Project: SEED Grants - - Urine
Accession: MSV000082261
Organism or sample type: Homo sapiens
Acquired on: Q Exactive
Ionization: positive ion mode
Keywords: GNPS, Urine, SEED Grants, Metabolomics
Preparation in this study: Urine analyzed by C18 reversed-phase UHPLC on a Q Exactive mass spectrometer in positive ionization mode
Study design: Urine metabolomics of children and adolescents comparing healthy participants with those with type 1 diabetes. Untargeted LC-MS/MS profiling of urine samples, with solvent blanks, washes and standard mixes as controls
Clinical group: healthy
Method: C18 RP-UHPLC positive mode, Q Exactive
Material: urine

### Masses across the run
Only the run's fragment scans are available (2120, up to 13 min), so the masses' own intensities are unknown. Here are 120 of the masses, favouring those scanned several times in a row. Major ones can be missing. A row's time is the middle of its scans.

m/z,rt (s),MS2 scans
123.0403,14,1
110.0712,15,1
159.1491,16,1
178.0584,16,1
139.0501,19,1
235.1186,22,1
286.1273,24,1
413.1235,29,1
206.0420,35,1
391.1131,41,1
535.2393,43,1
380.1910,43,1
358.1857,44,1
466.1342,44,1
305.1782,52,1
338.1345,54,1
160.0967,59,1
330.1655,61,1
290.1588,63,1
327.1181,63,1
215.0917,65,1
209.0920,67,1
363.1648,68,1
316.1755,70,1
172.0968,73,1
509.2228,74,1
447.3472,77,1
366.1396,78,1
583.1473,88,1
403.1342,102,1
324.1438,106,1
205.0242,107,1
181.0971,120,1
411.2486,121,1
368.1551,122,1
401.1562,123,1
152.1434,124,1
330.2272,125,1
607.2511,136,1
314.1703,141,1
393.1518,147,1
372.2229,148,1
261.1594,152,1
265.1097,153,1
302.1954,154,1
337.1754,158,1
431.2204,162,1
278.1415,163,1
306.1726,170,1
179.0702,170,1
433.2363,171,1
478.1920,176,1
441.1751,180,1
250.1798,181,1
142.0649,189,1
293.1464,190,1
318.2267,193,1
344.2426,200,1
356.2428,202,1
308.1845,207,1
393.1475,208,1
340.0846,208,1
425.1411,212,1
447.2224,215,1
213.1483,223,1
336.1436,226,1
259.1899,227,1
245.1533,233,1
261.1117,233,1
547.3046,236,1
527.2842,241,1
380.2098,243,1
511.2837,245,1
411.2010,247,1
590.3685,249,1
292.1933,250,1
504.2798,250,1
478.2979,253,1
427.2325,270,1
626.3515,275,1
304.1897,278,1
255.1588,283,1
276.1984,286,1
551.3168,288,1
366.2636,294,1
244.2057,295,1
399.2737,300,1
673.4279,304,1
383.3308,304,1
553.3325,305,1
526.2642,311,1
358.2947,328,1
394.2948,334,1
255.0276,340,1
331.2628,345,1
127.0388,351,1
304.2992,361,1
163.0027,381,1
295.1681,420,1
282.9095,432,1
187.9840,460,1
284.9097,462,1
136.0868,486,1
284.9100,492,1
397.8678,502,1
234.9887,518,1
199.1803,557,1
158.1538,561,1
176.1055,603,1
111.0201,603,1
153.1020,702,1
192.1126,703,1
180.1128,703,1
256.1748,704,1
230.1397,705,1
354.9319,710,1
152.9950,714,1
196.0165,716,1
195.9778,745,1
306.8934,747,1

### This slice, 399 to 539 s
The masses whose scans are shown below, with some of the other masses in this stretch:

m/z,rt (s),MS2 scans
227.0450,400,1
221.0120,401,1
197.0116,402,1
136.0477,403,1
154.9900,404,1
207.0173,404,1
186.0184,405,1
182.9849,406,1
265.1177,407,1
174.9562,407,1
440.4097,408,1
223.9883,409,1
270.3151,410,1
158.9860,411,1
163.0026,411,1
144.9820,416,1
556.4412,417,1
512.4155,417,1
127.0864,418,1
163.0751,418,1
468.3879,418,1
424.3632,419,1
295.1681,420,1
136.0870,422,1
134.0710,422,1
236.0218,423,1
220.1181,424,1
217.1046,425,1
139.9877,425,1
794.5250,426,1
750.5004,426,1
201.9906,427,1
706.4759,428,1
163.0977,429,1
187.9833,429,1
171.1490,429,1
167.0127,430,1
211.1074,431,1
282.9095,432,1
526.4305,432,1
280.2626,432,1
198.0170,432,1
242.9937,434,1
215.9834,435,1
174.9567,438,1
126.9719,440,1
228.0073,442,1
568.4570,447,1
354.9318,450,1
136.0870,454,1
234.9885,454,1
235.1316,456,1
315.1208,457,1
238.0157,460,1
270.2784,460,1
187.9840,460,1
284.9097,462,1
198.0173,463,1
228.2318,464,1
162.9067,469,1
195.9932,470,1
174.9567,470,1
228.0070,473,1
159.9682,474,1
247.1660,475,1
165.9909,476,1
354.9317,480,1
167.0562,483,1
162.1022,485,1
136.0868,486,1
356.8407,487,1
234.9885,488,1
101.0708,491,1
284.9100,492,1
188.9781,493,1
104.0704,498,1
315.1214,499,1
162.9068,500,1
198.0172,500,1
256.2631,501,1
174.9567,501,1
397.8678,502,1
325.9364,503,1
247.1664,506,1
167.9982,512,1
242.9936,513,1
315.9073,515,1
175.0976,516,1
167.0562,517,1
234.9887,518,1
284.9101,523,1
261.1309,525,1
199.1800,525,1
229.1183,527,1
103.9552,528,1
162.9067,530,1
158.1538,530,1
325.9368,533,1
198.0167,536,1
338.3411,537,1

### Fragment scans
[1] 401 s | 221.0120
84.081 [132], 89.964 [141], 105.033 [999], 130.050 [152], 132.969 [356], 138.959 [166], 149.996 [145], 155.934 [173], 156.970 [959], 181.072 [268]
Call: No annotation.

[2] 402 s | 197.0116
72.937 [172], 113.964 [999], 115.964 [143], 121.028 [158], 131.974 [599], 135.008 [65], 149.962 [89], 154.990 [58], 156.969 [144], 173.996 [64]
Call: Likely inorganic or metal-containing ion. (p = 0.80)

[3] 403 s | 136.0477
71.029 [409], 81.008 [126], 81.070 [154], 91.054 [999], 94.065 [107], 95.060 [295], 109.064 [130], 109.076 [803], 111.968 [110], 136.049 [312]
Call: Fragments with one fitting formula: 81.070 C6H9+.

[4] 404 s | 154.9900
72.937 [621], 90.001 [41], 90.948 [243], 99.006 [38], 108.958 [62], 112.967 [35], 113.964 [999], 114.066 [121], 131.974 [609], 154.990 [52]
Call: Likely inorganic or metal-containing ion. (p = 0.80)

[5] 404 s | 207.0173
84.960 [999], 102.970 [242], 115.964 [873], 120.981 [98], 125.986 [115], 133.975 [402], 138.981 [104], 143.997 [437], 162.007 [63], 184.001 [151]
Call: Likely inorganic or metal-containing ion. (p = 0.80)

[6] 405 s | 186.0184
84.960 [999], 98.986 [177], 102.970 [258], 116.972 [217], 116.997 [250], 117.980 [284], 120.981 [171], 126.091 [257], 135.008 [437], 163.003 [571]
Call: Likely inorganic or metal-containing ion. (p = 0.80)

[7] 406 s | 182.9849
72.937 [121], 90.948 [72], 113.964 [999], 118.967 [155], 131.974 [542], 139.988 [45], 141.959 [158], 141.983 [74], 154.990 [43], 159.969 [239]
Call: Likely inorganic or metal-containing ion. (p = 0.80)

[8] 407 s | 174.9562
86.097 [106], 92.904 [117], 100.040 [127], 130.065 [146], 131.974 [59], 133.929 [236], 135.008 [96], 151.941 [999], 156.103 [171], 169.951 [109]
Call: No annotation.

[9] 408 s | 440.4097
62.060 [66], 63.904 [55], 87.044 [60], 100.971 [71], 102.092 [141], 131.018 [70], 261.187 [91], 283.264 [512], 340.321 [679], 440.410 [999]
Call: C27H54NO3+; most likely C27H53NO3 as [M+H]+. No structure assigned. (p = 0.94).
Fragment ions: 62.060 = C2H8NO+; 87.044 = C4H7O2+; 102.092 = C5H12NO+; 283.264 = C18H35O2+; 340.321 = C21H42NO2+; 440.410 = precursor
Possible structures for C27H53NO3 [M+H]+ (probability): CCCCCCCCCCCCCCCC(=O)OCCN1C(C)(C)CC(O)CC1(C)C (in silico) 0.20; not listed 0.80

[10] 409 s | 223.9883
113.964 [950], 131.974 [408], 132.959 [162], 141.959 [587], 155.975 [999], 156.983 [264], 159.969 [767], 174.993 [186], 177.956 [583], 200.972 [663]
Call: Likely inorganic or metal-containing ion. (p = 0.80)

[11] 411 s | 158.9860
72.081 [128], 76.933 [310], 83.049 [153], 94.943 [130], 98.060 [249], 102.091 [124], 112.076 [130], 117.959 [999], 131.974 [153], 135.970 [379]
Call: Likely inorganic or metal-containing ion. This scan alone may not settle the call. (p = 0.78)

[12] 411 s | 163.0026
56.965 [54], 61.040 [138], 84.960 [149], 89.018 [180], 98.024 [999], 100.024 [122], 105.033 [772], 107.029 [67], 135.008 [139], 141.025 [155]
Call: Mass differences fit CO to 135.008. Fragments with one fitting formula: 98.024 C4H4NO2+.

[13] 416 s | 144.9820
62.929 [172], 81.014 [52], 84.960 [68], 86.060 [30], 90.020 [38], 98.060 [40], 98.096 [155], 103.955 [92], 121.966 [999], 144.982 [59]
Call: Likely inorganic or metal-containing ion. (p = 0.80)

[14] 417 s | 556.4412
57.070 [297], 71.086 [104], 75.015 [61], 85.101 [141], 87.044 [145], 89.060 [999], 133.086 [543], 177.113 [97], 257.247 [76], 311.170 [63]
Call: [M+NH4]+ of C28H58O9; probably Octaethylene glycol monododecyl ether, CCCCCCCCCCCCOCCOCCOCCOCCOCCOCCOCCOCCO or a near isomer. (p = 0.74). Likely class: Organooxygen compounds.
Fragment ions: 57.070 = C4H9+; 71.086 = C5H11+; 85.101 = C6H13+; 87.044 = C4H7O2+; 89.060 = C4H9O2+; 133.086 = C6H13O3+; 257.247 = C16H33O2+

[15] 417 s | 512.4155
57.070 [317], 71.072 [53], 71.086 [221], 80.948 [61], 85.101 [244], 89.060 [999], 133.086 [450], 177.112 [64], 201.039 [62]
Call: Tentatively Dodecylheptaglycol, CCCCCCCCCCCCOCCOCCOCCOCCOCCOCCOCCO or a related isomer (C26H54O8, [M+NH4]+). (p = 0.52). Likely class: Organooxygen compounds.
Fragment ions: 57.070 = C4H9+; 71.086 = C5H11+; 85.101 = C6H13+; 89.060 = C4H9O2+; 133.086 = C6H13O3+; 177.112 = C8H17O4+
Possible structures for C26H54O8 [M+NH4]+ (probability): Dodecylheptaglycol, CCCCCCCCCCCCOCCOCCOCCOCCOCCOCCOCCO 0.43; not listed 0.57

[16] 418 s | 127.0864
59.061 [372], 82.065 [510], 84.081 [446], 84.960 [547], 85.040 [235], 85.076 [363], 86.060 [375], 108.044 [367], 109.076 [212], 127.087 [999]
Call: The ion is C6H11N2O+. (p = 0.99).
Fragment ions: 59.061 = C2H7N2+ (loss of C4H4O); 82.065 = C5H8N+ (loss of CH3NO); 84.081 = C5H10N+ (loss of HNCO); 85.040 = C3H5N2O+ (loss of C3H6); 85.076 = C4H9N2+ (loss of C2H2O); 86.060 = C4H8NO+ (loss of C2H3N); 109.076 = C6H9N2+ (loss of H2O); 127.087 = precursor

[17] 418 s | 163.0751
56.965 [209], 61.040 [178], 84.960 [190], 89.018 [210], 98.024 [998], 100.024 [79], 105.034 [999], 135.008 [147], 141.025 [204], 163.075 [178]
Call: The ion is C10H11O2+.

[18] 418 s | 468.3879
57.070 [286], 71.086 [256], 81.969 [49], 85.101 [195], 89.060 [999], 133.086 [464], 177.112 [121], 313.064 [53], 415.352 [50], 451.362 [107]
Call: Tentatively Hexaethylene glycol monododecyl ether, CCCCCCCCCCCCOCCOCCOCCOCCOCCOCCO or a related isomer (C24H50O7, [M+NH4]+). (p = 0.52). Likely class: Organooxygen compounds.
Fragment ions: 57.070 = C4H9+; 71.086 = C5H11+; 85.101 = C6H13+; 451.362 = C24H51O7+ (loss of NH3)
Possible structures for C24H50O7 [M+NH4]+ (probability): Hexaethylene glycol monododecyl ether, CCCCCCCCCCCCOCCOCCOCCOCCOCCOCCO 0.34; not listed 0.66

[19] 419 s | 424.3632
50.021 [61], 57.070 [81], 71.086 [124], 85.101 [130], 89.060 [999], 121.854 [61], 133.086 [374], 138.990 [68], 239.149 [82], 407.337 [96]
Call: Laureth-5, CCCCCCCCCCCCOCCOCCOCCOCCOCCO or a close isomer (C22H46O6, [M+NH4]+). (p = 0.91).
Fragment ions: 57.070 = C4H9+; 71.086 = C5H11+; 85.101 = C6H13+; 239.149 = C10H23O6+; 407.337 = C22H47O6+ (loss of NH3)
Possible structures for C22H46O6 [M+NH4]+ (probability): Laureth-5, CCCCCCCCCCCCOCCOCCOCCOCCOCCO 0.34; CCCCCC(C)CCCCCOCCOCCOCCOCCOCCO 0.07; CCCCCCCCC(C)CCOCCOCCOCCOCCOCCO 0.06; CCCCCCC(C)CCCCOCCOCCOCCOCCOCCO 0.03; not listed 0.50

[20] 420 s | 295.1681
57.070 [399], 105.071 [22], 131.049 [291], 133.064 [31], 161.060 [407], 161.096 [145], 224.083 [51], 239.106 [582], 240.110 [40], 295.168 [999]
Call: Tentatively 1-(4-tert-butylphenyl)-3-(4-methoxyphenyl)prop-2-en-1-one, COc1ccc(C=CC(=O)c2ccc(C(C)(C)C)cc2)cc1 (C20H22O2, [M+H]+). (p = 0.54).
Fragment ions: 57.070 = C4H9+; 131.049 = C9H7O+; 133.064 = C9H9O+; 161.060 = C10H9O2+; 161.096 = C11H13O+; 239.106 = C16H15O2+ (loss of C4H8); 295.168 = precursor
Possible structures for C20H22O2 [M+H]+ (probability): 1-(4-tert-butylphenyl)-3-(4-methoxyphenyl)prop-2-en-1-one, COc1ccc(C=CC(=O)c2ccc(C(C)(C)C)cc2)cc1 0.54; 1-(4-tert-butylphenyl)-3-(3-methoxyphenyl)prop-2-en-1-one, COc1cccc(C=CC(=O)c2ccc(C(C)(C)C)cc2)c1 0.04; not listed 0.42

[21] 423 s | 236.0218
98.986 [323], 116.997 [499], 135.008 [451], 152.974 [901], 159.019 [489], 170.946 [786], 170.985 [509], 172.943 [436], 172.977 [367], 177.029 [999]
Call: Likely inorganic or metal-containing ion. (p = 0.80)

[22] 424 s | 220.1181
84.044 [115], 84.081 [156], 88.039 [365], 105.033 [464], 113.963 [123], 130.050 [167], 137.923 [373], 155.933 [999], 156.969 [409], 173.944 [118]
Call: Best ion formula, uncertain: C9H18NO5+. Some main peaks are unassigned, so the spectrum may be mixed.

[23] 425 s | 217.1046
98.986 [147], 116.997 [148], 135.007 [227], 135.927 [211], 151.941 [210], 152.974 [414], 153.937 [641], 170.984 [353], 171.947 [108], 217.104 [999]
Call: Likely inorganic or metal-containing ion. (p = 0.80)

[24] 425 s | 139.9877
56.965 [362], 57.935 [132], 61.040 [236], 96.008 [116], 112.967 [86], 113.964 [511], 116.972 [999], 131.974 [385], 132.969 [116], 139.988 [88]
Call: Likely inorganic or metal-containing ion. (p = 0.80)

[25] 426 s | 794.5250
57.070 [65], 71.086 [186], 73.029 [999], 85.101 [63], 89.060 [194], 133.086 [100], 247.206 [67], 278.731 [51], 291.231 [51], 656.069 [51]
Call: C40H76NO14+; most likely C40H72O14 as [M+NH4]+. No structure assigned. (p = 0.81).
Fragment ions: 57.070 = C4H9+; 71.086 = C5H11+; 73.029 = C3H5O2+; 85.101 = C6H13+; 89.060 = C4H9O2+; 133.086 = C6H13O3+; 247.206 = C17H27O+; 291.231 = C19H31O2+
Possible structures for C40H72O14 [M+NH4]+ (probability): CCCCCCCCCc1ccc(OCCOCCOCCOCCOCCOCCOCCOCCOCCOCCOCCOCC(=O)OC)cc1 0.12; CCCCCCCCCc1ccc(OCCOCCOCCOCCOCCOCCOCCOCCOCCOCCOCCOCCC(=O)O)cc1 0.10; CCCCCCCCCc1ccc(OCCOCCOCCOCCOCCOCCOCCOCCOCCOCCOCCOCCOC=O)cc1 (in silico) 0.06; not listed 0.72

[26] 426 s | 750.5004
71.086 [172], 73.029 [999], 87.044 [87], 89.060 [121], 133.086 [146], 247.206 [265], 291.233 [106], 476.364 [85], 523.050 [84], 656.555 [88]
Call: C38H72NO13+; most likely C38H68O13 as [M+NH4]+. No structure assigned. (p = 0.81).
Fragment ions: 71.086 = C5H11+; 73.029 = C3H5O2+; 87.044 = C4H7O2+; 89.060 = C4H9O2+; 133.086 = C6H13O3+; 247.206 = C17H27O+; 291.233 = C19H31O2+
Possible structures for C38H68O13 [M+NH4]+ (probability): CCCCCCCCCc1ccc(OCCOCCOCCOCCOCCOCCOCCOCCOCCOCCOCCC(=O)O)cc1 0.13; CCCCCCCCCc1ccc(OCCOCCOCCOCCOCCOCCOCCOCCOCCOCCOCC(=O)OC)cc1 0.10; CCCCCCCCCc1ccc(OCCOCCOCCOCCOCCOCCOCCOCCOCCOCCOCCOC=O)cc1 (in silico) 0.10; not listed 0.67

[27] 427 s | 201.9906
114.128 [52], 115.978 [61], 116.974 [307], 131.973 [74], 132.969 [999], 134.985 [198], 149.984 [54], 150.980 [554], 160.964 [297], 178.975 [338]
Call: Likely inorganic or metal-containing ion. (p = 0.80)

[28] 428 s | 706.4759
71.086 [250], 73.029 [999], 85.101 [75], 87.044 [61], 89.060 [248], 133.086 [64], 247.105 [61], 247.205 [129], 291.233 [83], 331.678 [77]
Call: C36H68NO12+; most likely C36H64O12 as [M+NH4]+. No structure assigned. (p = 0.90).
Fragment ions: 71.086 = C5H11+; 73.029 = C3H5O2+; 85.101 = C6H13+; 87.044 = C4H7O2+; 89.060 = C4H9O2+; 133.086 = C6H13O3+; 247.205 = C17H27O+; 291.233 = C19H31O2+
Possible structures for C36H64O12 [M+NH4]+ (probability): CCCCCCCCCc1ccc(OCCOCCOCCOCCOCCOCCOCCOCCOCCOCCOC=O)cc1 (in silico) 0.15; CCCCCCCCCc1ccc(OCCOCCOCCOCCOCCOCCOCCOCCOCCOCC(=O)OC)cc1 0.08; CCCCCCCCCc1ccc(OCCOCCOCCOCCOCCOCCOCCOCCOCCOCCC(=O)O)cc1 0.07; not listed 0.70

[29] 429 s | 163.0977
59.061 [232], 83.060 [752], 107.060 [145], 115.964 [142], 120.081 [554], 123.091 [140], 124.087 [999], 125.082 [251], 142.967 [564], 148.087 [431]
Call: Best ion formula, uncertain: C8H11N4+. (p = 0.73).
Fragment ions: 59.061 = C2H7N2+; 83.060 = C4H7N2+ (loss of C4H4N2); 107.060 = C6H7N2+ (loss of C2H4N2); 123.091 = C7H11N2+ (loss of CN2); 124.087 = C6H10N3+ (loss of C2HN); 125.082 = C5H9N4+ (loss of C3H2)

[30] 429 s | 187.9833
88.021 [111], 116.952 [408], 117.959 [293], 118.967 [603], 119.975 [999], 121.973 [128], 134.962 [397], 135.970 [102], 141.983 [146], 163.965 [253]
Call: Likely inorganic or metal-containing ion. (p = 0.80)

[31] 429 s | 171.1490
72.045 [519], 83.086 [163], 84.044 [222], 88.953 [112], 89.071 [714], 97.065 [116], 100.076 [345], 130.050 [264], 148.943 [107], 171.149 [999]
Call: Tentatively 3-Cyclohexyl-1,1-dimethylurea, CN(C)C(=O)NC1CCCCC1 or a related isomer (C9H18N2O, [M+H]+). (p = 0.56).
Fragment ions: 72.045 = C3H6NO+ (loss of C6H13N); 83.086 = C6H11+ (loss of C3H8N2O); 84.044 = C4H6NO+ (loss of C5H13N); 89.071 = C3H9N2O+ (loss of C6H10); 97.065 = C6H9O+ (loss of C3H10N2); 100.076 = C5H10NO+ (loss of C4H9N); 171.149 = precursor
Possible structures for C9H18N2O [M+H]+ (probability): 3-Cyclohexyl-1,1-dimethylurea, CN(C)C(=O)NC1CCCCC1 0.44; not listed 0.56

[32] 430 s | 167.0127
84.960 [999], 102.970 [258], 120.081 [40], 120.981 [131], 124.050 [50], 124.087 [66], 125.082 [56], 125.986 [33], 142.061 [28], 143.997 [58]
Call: Likely calcium adduct ion: CaC5H7N2O2+. (p = 0.86)

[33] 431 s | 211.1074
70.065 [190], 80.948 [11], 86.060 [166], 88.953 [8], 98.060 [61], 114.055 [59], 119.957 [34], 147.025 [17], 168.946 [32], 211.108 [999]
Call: Tentatively Cyclic-Pro-hyp, O=C1C2CC(O)CN2C(=O)C2CCCN12 or a related isomer (C10H14N2O3, [M+H]+). (p = 0.60). Likely class: Carboxylic acids and derivatives.
Fragment ions: 70.065 = C4H8N+; 86.060 = C4H8NO+; 98.060 = C5H8NO+; 114.055 = C5H8NO2+ (loss of C5H7NO); 211.108 = precursor

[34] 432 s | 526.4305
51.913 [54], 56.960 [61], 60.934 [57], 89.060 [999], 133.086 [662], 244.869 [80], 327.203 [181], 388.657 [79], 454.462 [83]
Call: C27H60NO8+; most likely C27H56O8 as [M+NH4]+. No structure assigned. (p = 0.95). Likely class: Organooxygen compounds.
Fragment ions: 327.203 = C14H31O8+
Possible structures for C27H56O8 [M+NH4]+ (probability): CCCCCCCCCCCCCOCCOCCOCCOCCOCCOCCOCCO 0.19; CCCCCCCCCCCC(C)OCCOCCOCCOCCOCCOCCOCCO (in silico) 0.10; not listed 0.71

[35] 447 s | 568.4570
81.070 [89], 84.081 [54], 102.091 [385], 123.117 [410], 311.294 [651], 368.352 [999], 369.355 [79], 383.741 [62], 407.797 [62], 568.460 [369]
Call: C33H62NO6+; most likely C33H61NO6 as [M+H]+. No structure assigned. (p = 0.95). Likely class: Fatty Acyls.
Fragment ions: 81.070 = C6H9+; 84.081 = C5H10N+; 102.091 = C5H12NO+; 123.117 = C9H15+; 311.294 = C20H39O2+; 368.352 = C23H46NO2+; 568.460 = precursor
Possible structures for C33H61NO6 [M+H]+ (probability): CCCCCCCCCCCCCCCCCC(=O)OCCN1C(C)(C)CC(OC(=O)CCC(=O)O)CC1(C)C (in silico) 0.22; not listed 0.78

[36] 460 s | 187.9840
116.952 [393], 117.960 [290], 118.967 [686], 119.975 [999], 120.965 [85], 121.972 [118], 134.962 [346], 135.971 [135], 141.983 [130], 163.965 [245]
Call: Likely inorganic or metal-containing ion. (p = 0.80)

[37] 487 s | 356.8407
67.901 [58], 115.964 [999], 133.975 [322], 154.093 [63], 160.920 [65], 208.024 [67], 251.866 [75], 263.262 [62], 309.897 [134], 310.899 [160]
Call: Likely inorganic or metal-containing ion. (p = 0.80)

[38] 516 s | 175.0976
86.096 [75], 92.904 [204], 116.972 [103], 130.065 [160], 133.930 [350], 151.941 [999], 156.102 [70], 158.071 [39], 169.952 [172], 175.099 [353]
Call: Best ion formula, uncertain: C9H11N4+. The call may need more than this one scan. Some main peaks are unassigned, so the spectrum may be mixed.

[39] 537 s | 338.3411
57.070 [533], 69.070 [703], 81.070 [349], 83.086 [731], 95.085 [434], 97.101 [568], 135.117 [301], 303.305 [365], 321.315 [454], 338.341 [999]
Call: [M+H]+ of FA 22:1 amide, C22H43NO; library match, given at the level the spectrum supports. The chain is known only by its carbons and double bonds. Belongs to fatty acid amide.
Fragment ions: 57.070 = C4H9+; 69.070 = C5H9+; 81.070 = C6H9+; 83.086 = C6H11+; 95.085 = C7H11+; 97.101 = C7H13+; 135.117 = C10H15+; 303.305 = C22H39+ (loss of H2O + NH3); 321.315 = C22H41O+ (loss of NH3); 338.341 = precursor

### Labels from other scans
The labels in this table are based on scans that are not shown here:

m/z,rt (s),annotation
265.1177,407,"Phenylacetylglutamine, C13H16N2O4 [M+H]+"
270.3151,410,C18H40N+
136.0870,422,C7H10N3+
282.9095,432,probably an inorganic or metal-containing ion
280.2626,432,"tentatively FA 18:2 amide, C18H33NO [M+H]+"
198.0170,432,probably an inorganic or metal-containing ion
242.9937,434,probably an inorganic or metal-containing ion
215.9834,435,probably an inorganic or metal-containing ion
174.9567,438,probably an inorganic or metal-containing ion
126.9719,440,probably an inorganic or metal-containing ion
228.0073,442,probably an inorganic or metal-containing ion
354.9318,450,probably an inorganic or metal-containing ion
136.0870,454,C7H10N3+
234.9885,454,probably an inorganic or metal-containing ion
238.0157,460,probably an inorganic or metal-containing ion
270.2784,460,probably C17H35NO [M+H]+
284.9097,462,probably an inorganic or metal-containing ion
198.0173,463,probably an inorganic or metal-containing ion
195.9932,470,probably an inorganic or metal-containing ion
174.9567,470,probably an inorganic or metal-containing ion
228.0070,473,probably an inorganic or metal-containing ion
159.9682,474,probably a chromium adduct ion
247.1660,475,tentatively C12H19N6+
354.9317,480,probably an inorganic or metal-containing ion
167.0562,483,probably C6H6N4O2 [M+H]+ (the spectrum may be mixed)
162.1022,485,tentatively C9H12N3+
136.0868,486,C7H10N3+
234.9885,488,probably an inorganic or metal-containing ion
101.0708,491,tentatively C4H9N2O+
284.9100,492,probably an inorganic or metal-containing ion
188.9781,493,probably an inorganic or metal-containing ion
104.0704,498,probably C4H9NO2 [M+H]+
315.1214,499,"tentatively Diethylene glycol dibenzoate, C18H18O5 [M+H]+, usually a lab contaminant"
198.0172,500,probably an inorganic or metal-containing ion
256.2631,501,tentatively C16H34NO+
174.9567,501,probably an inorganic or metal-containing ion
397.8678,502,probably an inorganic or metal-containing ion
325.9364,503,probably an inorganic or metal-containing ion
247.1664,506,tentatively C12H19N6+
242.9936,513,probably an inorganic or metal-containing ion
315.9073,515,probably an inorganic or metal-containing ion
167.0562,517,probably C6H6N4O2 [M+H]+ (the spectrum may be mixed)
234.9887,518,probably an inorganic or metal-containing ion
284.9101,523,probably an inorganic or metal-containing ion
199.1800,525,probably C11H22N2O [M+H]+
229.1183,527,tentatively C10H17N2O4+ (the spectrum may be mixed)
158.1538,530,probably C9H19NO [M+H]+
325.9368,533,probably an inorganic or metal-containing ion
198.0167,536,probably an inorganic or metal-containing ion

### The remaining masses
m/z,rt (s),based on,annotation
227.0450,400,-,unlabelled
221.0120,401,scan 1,unlabelled
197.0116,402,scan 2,probably an inorganic or metal-containing ion
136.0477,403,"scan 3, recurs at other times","unlabelled (perhaps background, or a peak's tail)"
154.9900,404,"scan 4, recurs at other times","probably an inorganic or metal-containing ion (perhaps background, or a peak's tail)"
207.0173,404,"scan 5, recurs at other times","probably an inorganic or metal-containing ion (perhaps background, or a peak's tail)"
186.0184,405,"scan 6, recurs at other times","probably an inorganic or metal-containing ion (perhaps background, or a peak's tail)"
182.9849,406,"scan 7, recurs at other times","probably an inorganic or metal-containing ion (perhaps background, or a peak's tail)"
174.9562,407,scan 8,unlabelled
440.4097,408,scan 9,probably C27H53NO3 [M+H]+
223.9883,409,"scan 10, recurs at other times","probably an inorganic or metal-containing ion (perhaps background, or a peak's tail)"
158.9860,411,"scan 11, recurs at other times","probably an inorganic or metal-containing ion (perhaps background, or a peak's tail)"
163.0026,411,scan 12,unlabelled
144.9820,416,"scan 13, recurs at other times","probably an inorganic or metal-containing ion (perhaps background, or a peak's tail)"
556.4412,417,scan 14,"likely Octaethylene glycol monododecyl ether or an isomer, C28H58O9 [M+NH4]+, usually a lab contaminant"
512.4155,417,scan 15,"tentatively Dodecylheptaglycol or an isomer, C26H54O8 [M+NH4]+, usually a lab contaminant"
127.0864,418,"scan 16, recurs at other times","C6H11N2O+ (perhaps background, or a peak's tail)"
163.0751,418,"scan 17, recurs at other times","probably C10H11O2+ (perhaps background, or a peak's tail)"
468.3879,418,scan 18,"tentatively Hexaethylene glycol monododecyl ether or an isomer, C24H50O7 [M+NH4]+, usually a lab contaminant"
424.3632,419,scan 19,"Laureth-5 or an isomer, C22H46O6 [M+NH4]+, usually a lab contaminant"
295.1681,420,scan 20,"tentatively 1-(4-tert-butylphenyl)-3-(4-methoxyphenyl)prop-2-en-1-one, C20H22O2 [M+H]+"
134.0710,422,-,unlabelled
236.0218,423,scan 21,probably an inorganic or metal-containing ion
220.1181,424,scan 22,tentatively C9H18NO5+ (the spectrum may be mixed)
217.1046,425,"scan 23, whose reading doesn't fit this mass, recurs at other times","unlabelled (perhaps background, or a peak's tail)"
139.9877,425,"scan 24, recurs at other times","probably an inorganic or metal-containing ion (perhaps background, or a peak's tail)"
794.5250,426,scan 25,probably C40H72O14 [M+NH4]+
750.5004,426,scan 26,probably C38H68O13 [M+NH4]+
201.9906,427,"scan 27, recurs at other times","probably an inorganic or metal-containing ion (perhaps background, or a peak's tail)"
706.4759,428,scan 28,probably C36H64O12 [M+NH4]+
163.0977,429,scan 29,tentatively C8H11N4+
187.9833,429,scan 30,probably an inorganic or metal-containing ion
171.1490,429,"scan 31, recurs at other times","tentatively 3-Cyclohexyl-1,1-dimethylurea or an isomer, C9H18N2O [M+H]+ (perhaps background, or a peak's tail)"
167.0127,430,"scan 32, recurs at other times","probably a calcium adduct ion (perhaps background, or a peak's tail)"
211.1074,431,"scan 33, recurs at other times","tentatively Cyclic-Pro-hyp or an isomer, C10H14N2O3 [M+H]+ (perhaps background, or a peak's tail)"
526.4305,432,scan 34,probably C27H56O8 [M+NH4]+
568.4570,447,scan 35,probably C33H61NO6 [M+H]+
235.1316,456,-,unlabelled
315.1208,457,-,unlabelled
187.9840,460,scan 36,probably an inorganic or metal-containing ion
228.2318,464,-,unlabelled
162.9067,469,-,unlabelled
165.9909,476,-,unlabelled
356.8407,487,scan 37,probably an inorganic or metal-containing ion
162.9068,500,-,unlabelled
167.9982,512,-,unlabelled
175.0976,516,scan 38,tentatively C9H11N4+ (the spectrum may be mixed)
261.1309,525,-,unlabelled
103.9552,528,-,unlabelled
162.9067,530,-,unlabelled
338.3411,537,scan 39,"putatively FA 22:1 amide, C22H43NO [M+H]+, usually a lab contaminant"